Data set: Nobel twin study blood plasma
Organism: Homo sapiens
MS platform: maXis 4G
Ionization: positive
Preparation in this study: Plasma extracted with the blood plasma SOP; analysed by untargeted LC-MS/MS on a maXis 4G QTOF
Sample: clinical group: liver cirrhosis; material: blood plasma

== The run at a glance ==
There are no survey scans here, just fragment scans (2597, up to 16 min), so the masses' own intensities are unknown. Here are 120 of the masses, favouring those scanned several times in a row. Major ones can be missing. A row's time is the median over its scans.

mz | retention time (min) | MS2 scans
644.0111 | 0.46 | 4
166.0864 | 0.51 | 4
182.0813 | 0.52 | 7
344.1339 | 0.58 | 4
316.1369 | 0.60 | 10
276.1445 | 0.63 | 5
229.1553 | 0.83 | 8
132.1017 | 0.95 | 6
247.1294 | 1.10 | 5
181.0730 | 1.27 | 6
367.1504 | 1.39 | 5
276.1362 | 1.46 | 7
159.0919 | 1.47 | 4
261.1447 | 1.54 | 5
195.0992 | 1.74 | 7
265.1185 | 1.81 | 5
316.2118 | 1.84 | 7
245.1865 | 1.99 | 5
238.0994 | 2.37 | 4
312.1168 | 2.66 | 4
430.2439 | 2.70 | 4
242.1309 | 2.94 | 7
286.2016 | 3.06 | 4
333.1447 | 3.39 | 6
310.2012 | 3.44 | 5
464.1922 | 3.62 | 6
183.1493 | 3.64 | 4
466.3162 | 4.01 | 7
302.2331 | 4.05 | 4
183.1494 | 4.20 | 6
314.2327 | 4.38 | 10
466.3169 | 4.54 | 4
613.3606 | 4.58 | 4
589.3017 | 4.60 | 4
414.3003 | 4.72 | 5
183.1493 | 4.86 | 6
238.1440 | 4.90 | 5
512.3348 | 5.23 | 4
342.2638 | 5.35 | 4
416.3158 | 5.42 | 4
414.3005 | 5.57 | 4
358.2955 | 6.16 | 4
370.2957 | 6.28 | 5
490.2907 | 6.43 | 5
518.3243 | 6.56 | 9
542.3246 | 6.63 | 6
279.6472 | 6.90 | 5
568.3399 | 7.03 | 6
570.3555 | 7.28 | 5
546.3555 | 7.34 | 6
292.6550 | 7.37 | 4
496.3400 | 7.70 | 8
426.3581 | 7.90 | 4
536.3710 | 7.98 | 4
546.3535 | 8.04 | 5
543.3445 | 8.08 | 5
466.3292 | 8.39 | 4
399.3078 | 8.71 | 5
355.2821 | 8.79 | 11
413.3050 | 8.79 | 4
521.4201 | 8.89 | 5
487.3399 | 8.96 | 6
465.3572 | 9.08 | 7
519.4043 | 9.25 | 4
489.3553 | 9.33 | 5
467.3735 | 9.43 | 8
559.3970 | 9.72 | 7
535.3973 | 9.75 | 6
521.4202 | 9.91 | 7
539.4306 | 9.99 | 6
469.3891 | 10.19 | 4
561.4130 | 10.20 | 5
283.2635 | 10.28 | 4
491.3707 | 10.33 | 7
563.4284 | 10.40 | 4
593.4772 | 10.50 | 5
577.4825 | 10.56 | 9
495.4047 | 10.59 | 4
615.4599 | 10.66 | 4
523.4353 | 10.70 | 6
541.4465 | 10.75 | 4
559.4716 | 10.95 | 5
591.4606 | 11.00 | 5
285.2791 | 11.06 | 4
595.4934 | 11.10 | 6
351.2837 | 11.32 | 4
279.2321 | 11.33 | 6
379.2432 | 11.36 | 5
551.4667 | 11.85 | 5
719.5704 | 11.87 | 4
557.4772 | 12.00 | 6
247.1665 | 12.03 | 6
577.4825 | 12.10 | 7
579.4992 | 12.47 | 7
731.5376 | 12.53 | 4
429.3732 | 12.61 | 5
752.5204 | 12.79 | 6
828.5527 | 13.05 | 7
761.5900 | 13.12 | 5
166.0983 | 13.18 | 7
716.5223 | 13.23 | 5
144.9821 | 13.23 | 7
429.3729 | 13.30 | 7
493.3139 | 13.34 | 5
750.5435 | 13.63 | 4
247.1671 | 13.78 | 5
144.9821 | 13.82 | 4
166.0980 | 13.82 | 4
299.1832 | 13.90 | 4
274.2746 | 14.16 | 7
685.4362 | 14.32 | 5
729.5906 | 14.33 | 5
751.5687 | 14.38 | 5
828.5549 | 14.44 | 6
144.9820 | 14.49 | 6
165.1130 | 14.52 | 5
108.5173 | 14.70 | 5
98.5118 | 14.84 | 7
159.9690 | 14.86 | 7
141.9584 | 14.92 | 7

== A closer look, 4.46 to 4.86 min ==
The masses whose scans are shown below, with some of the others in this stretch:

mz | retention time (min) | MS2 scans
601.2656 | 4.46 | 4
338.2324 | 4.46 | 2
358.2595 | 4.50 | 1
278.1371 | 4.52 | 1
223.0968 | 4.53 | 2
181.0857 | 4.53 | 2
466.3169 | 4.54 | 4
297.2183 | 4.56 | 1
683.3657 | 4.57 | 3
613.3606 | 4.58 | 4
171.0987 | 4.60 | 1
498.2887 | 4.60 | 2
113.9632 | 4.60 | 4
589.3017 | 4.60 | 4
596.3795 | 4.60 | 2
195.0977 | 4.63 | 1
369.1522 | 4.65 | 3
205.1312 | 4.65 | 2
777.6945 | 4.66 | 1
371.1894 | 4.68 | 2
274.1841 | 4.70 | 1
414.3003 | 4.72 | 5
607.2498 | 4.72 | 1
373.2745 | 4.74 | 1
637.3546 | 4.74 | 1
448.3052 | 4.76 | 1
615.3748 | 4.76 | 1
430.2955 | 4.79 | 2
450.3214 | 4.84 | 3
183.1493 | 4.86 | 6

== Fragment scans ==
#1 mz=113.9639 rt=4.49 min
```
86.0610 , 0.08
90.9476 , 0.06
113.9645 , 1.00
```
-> Likely iron adduct ion: FeC2H4NO+. A better scan would help confirm this. (p = 0.94)

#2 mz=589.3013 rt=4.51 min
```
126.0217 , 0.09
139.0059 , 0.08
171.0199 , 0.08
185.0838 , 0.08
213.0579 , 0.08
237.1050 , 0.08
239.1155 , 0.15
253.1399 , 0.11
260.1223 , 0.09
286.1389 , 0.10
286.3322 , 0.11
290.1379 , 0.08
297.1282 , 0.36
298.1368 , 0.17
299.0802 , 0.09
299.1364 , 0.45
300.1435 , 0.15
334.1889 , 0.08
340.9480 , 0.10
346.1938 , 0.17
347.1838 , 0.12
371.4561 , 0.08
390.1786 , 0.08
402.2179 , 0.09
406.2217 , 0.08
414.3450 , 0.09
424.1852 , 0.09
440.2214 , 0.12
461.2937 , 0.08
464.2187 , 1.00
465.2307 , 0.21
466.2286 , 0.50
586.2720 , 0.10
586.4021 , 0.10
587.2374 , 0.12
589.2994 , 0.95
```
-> Likely formula C33H40N4O6 ([M+H]+, ion C33H41N4O6+). A better scan would help confirm this. (p = 0.70).
Possible structures for C33H40N4O6 [M+H]+ (probability): C=CC1=C(C)C(CC2=NC(=Cc3[nH]c(CC4NC(=O)C(C)=C4CC)c(C)c3CCC(=O)O)C(CCC(=O)O)=C2C)NC1=O: 0.31; C=CC1=C(C)C(=O)NC1CC1=NC(=Cc2[nH]c(CC3NC(=O)C(CC)=C3C)c(C)c2CCC(=O)O)C(CCC(=O)O)=C1C: 0.03; something else: 0.66

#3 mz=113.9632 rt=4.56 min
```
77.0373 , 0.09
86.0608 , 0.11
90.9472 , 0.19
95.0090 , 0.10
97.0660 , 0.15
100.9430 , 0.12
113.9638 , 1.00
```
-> Likely iron adduct ion: FeC2H4NO+. A better scan would help confirm this. (p = 0.94)

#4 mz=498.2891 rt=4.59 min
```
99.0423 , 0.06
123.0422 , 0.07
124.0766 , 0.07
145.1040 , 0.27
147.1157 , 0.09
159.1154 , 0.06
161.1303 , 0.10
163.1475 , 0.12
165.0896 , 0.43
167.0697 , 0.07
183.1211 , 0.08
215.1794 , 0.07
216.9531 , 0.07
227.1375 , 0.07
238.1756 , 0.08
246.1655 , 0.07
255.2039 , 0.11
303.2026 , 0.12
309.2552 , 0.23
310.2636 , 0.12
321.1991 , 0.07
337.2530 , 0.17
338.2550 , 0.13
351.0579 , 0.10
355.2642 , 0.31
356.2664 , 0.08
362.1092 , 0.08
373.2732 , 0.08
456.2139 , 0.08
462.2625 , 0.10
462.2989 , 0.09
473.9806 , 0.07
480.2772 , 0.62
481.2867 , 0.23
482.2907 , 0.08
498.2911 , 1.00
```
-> Losses from the precursor: H2O to 480.2772. Fragments with one fitting formula: 163.1475 C12H19+. No confident formula. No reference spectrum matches.

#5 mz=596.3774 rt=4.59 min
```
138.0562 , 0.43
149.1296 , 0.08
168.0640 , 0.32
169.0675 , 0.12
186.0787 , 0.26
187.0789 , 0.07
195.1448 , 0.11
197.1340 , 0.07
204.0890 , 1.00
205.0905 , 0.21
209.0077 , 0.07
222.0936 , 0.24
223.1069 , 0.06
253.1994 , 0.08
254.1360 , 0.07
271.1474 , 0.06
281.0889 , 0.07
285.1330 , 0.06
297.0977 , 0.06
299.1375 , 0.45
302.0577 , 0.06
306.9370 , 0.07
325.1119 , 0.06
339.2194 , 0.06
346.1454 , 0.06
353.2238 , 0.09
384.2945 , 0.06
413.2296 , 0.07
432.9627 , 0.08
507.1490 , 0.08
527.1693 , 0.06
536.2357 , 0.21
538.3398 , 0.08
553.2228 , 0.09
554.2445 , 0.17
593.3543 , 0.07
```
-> Best ion formula, uncertain: C32H54NO9+. A better scan would help confirm this. Much of the strong signal is not assigned to this ion.

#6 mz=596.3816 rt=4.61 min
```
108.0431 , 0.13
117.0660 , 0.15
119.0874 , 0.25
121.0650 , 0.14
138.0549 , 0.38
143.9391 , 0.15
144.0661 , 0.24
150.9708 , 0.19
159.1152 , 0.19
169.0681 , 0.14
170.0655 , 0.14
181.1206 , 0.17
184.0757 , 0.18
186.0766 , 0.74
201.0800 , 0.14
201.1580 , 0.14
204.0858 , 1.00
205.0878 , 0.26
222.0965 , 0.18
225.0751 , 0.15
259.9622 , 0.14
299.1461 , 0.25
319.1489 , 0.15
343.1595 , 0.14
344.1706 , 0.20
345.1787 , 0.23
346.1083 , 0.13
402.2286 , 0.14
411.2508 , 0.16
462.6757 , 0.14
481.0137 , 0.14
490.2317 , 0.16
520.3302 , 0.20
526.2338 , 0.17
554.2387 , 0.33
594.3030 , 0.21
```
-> Best ion formula, uncertain: C32H54NO9+. A better scan would help confirm this.

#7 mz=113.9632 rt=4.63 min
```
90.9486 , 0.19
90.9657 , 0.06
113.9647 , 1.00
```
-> Likely iron adduct ion: FeC2H4NO+. A better scan would help confirm this. (p = 0.94)

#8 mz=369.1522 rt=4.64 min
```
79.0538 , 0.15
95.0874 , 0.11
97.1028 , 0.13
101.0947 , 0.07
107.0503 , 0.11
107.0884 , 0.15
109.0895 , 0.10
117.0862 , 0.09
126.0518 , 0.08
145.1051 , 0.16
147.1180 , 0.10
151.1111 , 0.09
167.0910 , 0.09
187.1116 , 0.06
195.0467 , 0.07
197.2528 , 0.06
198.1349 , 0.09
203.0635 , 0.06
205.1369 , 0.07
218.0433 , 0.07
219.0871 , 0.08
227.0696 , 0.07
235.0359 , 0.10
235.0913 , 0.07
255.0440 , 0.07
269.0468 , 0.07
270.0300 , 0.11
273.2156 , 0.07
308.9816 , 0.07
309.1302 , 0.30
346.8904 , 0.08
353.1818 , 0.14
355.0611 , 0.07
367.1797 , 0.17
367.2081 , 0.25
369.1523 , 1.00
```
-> Losses from the precursor: C2H4O2 to 309.1302. Assigned product ions: 309.1302 C14H22NaO6+, 79.0538 C6H7+. Best ion formula, uncertain: C16H26NaO8+.

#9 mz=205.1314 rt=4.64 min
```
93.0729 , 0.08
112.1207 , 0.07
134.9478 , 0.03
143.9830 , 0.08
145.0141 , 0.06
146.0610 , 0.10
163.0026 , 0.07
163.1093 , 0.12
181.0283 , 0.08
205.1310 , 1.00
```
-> Ion formula C10H18N2NaO+; adduct and structure open. A better scan would help confirm this.

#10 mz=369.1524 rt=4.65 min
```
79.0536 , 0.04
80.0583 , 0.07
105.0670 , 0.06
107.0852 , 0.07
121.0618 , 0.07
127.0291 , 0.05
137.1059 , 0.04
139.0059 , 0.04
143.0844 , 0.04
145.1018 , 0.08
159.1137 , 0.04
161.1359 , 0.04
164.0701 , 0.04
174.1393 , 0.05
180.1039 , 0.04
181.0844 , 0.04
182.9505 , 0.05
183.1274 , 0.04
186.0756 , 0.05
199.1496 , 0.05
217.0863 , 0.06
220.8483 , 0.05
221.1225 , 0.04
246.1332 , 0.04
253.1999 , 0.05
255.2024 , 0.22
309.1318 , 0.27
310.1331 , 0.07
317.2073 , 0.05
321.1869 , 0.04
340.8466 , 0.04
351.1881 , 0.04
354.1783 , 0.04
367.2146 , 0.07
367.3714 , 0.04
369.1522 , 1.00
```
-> Losses from the precursor: C2H4O2 to 309.1318. Peaks explained: 309.1318 C16H21O6+, 145.1018 C11H13+. Best ion formula, uncertain: C16H26NaO8+.

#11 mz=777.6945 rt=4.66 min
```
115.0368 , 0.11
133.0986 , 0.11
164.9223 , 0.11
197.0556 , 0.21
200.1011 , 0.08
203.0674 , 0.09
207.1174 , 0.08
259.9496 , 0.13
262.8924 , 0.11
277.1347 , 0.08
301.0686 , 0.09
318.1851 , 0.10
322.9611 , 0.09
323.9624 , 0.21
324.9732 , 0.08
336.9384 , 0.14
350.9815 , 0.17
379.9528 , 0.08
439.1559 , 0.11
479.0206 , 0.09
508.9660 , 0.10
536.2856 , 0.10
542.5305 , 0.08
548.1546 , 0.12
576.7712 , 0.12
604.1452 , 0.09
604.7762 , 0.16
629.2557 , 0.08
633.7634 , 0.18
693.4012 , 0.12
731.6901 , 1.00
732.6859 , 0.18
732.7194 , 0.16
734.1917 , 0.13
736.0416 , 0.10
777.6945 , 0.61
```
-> Best ion formula, uncertain: C49H93O6+. A better scan would help confirm this. Much of the strong signal is not assigned to this ion.

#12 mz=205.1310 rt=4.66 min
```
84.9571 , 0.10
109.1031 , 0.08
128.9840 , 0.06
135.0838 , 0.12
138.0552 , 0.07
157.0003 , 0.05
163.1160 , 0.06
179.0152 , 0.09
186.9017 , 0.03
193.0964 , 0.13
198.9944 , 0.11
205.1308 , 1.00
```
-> Ion formula C10H18N2NaO+; adduct and structure open. A better scan would help confirm this.

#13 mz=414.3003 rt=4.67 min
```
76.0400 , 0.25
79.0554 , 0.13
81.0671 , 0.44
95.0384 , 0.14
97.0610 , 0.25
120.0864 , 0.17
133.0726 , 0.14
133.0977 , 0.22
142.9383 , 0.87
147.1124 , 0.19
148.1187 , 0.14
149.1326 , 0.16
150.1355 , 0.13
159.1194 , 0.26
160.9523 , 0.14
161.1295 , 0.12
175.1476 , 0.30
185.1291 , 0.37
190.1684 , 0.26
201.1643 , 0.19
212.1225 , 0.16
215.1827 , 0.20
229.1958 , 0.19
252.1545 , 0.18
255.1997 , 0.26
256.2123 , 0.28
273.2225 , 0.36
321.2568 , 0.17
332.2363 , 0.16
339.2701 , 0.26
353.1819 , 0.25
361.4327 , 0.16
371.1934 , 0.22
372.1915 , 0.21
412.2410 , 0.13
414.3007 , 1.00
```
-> Ion formula C26H40NO3+; adduct and structure open. A better scan would help confirm this. Much of the strong signal is not assigned to this ion.

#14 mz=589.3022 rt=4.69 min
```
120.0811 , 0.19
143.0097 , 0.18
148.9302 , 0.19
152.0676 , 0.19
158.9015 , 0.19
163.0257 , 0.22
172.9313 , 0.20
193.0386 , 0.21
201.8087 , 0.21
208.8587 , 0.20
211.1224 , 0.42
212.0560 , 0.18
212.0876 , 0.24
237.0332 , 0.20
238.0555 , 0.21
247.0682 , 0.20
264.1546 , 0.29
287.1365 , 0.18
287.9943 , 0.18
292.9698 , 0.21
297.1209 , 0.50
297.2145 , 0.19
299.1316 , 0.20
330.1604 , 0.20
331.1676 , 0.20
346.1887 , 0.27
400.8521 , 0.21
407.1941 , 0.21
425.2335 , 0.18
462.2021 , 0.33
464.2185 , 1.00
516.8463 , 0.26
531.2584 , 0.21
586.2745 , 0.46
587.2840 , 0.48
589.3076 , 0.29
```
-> Likely formula C33H40N4O6 ([M+H]+, ion C33H41N4O6+). A better scan would help confirm this. (p = 0.70).
Possible structures for C33H40N4O6 [M+H]+ (probability): C=CC1=C(C)C(CC2=NC(=Cc3[nH]c(CC4NC(=O)C(C)=C4CC)c(C)c3CCC(=O)O)C(CCC(=O)O)=C2C)NC1=O: 0.31; C=CC1=C(C)C(=O)NC1CC1=NC(=Cc2[nH]c(CC3NC(=O)C(CC)=C3C)c(C)c2CCC(=O)O)C(CCC(=O)O)=C1C: 0.03; something else: 0.66

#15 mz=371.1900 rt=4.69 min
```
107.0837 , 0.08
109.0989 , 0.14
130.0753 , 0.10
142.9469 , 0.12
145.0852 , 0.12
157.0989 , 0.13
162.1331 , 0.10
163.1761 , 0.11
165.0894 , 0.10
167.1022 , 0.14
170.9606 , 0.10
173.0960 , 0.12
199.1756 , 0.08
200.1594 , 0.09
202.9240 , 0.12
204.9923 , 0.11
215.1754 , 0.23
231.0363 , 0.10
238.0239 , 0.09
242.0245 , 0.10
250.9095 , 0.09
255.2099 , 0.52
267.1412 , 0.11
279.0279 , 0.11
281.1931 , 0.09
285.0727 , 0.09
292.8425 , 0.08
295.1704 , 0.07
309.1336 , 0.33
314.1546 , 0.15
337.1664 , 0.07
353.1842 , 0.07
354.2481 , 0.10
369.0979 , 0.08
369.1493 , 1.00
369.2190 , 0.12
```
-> Ion formula C19H31O5S+; adduct and structure open. A better scan would help confirm this. Much of the strong signal is not assigned to this ion.

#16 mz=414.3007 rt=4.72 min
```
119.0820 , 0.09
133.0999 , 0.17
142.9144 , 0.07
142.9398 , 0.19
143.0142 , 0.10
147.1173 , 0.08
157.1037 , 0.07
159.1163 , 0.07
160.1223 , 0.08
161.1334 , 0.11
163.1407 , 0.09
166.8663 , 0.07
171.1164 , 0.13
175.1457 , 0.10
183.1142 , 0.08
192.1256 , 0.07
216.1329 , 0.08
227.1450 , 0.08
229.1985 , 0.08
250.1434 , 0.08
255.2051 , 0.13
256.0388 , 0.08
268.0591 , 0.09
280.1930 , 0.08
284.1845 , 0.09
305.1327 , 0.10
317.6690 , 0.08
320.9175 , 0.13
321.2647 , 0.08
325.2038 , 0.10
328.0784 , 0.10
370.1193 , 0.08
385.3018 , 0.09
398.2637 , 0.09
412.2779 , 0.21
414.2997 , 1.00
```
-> Assigned ions: 250.1434 C14H20NO3+, 171.1164 C13H15+, 147.1173 C11H15+. Best ion formula, uncertain: C26H40NO3+.

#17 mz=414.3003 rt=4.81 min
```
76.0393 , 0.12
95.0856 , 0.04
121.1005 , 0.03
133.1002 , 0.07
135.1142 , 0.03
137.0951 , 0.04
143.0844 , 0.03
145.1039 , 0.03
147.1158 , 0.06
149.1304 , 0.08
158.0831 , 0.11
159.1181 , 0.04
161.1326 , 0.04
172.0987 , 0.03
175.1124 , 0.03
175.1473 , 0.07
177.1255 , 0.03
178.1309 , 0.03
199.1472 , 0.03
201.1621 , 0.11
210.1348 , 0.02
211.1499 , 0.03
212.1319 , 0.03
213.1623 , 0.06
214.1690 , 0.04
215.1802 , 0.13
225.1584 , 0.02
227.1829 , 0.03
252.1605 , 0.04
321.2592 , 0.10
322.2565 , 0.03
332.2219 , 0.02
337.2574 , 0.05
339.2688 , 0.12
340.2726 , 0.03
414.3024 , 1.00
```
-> Fragments with one fitting formula: 161.1326 C12H17+, 121.1005 C9H13+, 95.0856 C7H11+, 76.0393 C2H6NO2+. No confident formula. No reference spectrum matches.

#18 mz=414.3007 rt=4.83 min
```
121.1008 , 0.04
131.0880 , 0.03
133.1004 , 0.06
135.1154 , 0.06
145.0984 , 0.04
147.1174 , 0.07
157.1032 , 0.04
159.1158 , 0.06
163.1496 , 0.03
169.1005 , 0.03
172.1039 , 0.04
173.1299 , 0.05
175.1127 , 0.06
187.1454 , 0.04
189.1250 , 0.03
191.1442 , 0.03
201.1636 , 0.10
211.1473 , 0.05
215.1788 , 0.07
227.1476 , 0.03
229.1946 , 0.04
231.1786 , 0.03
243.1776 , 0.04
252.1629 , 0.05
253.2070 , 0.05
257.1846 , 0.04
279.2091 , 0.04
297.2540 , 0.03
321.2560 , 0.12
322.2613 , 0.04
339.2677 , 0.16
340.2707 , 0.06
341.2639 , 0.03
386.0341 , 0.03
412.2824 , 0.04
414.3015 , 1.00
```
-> Losses from the precursor: C2H5NO2 to 339.2677. Assigned ions: 339.2677 C24H35O+, 215.1788 C16H23+, 201.1636 C15H21+. Ion formula C26H40NO3+; adduct and structure open. Possibly formed in the source.

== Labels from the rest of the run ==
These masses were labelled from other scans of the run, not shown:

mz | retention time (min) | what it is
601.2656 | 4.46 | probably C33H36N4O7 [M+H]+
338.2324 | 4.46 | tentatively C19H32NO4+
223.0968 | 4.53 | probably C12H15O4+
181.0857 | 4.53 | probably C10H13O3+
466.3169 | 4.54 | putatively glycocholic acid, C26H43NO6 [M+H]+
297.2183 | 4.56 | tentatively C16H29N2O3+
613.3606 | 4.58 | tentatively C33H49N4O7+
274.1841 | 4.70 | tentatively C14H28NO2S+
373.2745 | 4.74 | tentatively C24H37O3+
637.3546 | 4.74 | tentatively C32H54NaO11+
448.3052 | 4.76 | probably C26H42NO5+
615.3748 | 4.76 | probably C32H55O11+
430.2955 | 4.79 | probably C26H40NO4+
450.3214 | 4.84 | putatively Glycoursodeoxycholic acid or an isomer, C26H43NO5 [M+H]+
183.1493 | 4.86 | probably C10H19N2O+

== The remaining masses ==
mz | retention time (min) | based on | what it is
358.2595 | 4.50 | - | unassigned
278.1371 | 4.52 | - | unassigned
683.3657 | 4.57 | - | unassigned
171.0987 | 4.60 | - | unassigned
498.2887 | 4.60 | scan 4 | unassigned
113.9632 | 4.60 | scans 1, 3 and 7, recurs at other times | probably an iron adduct ion (perhaps background, or a peak's tail)
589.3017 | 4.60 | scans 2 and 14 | probably C33H40N4O6 [M+H]+
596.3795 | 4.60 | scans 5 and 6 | tentatively C32H54NO9+ (the spectrum may be mixed)
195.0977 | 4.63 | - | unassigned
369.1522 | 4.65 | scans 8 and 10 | tentatively C16H26NaO8+
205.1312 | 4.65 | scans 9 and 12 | probably C10H18N2NaO+
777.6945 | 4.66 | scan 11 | tentatively C49H93O6+ (the spectrum may be mixed)
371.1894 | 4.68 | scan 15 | probably C19H31O5S+ (the spectrum may be mixed)
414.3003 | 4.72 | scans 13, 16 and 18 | probably C26H40NO3+ (the spectrum may be mixed)
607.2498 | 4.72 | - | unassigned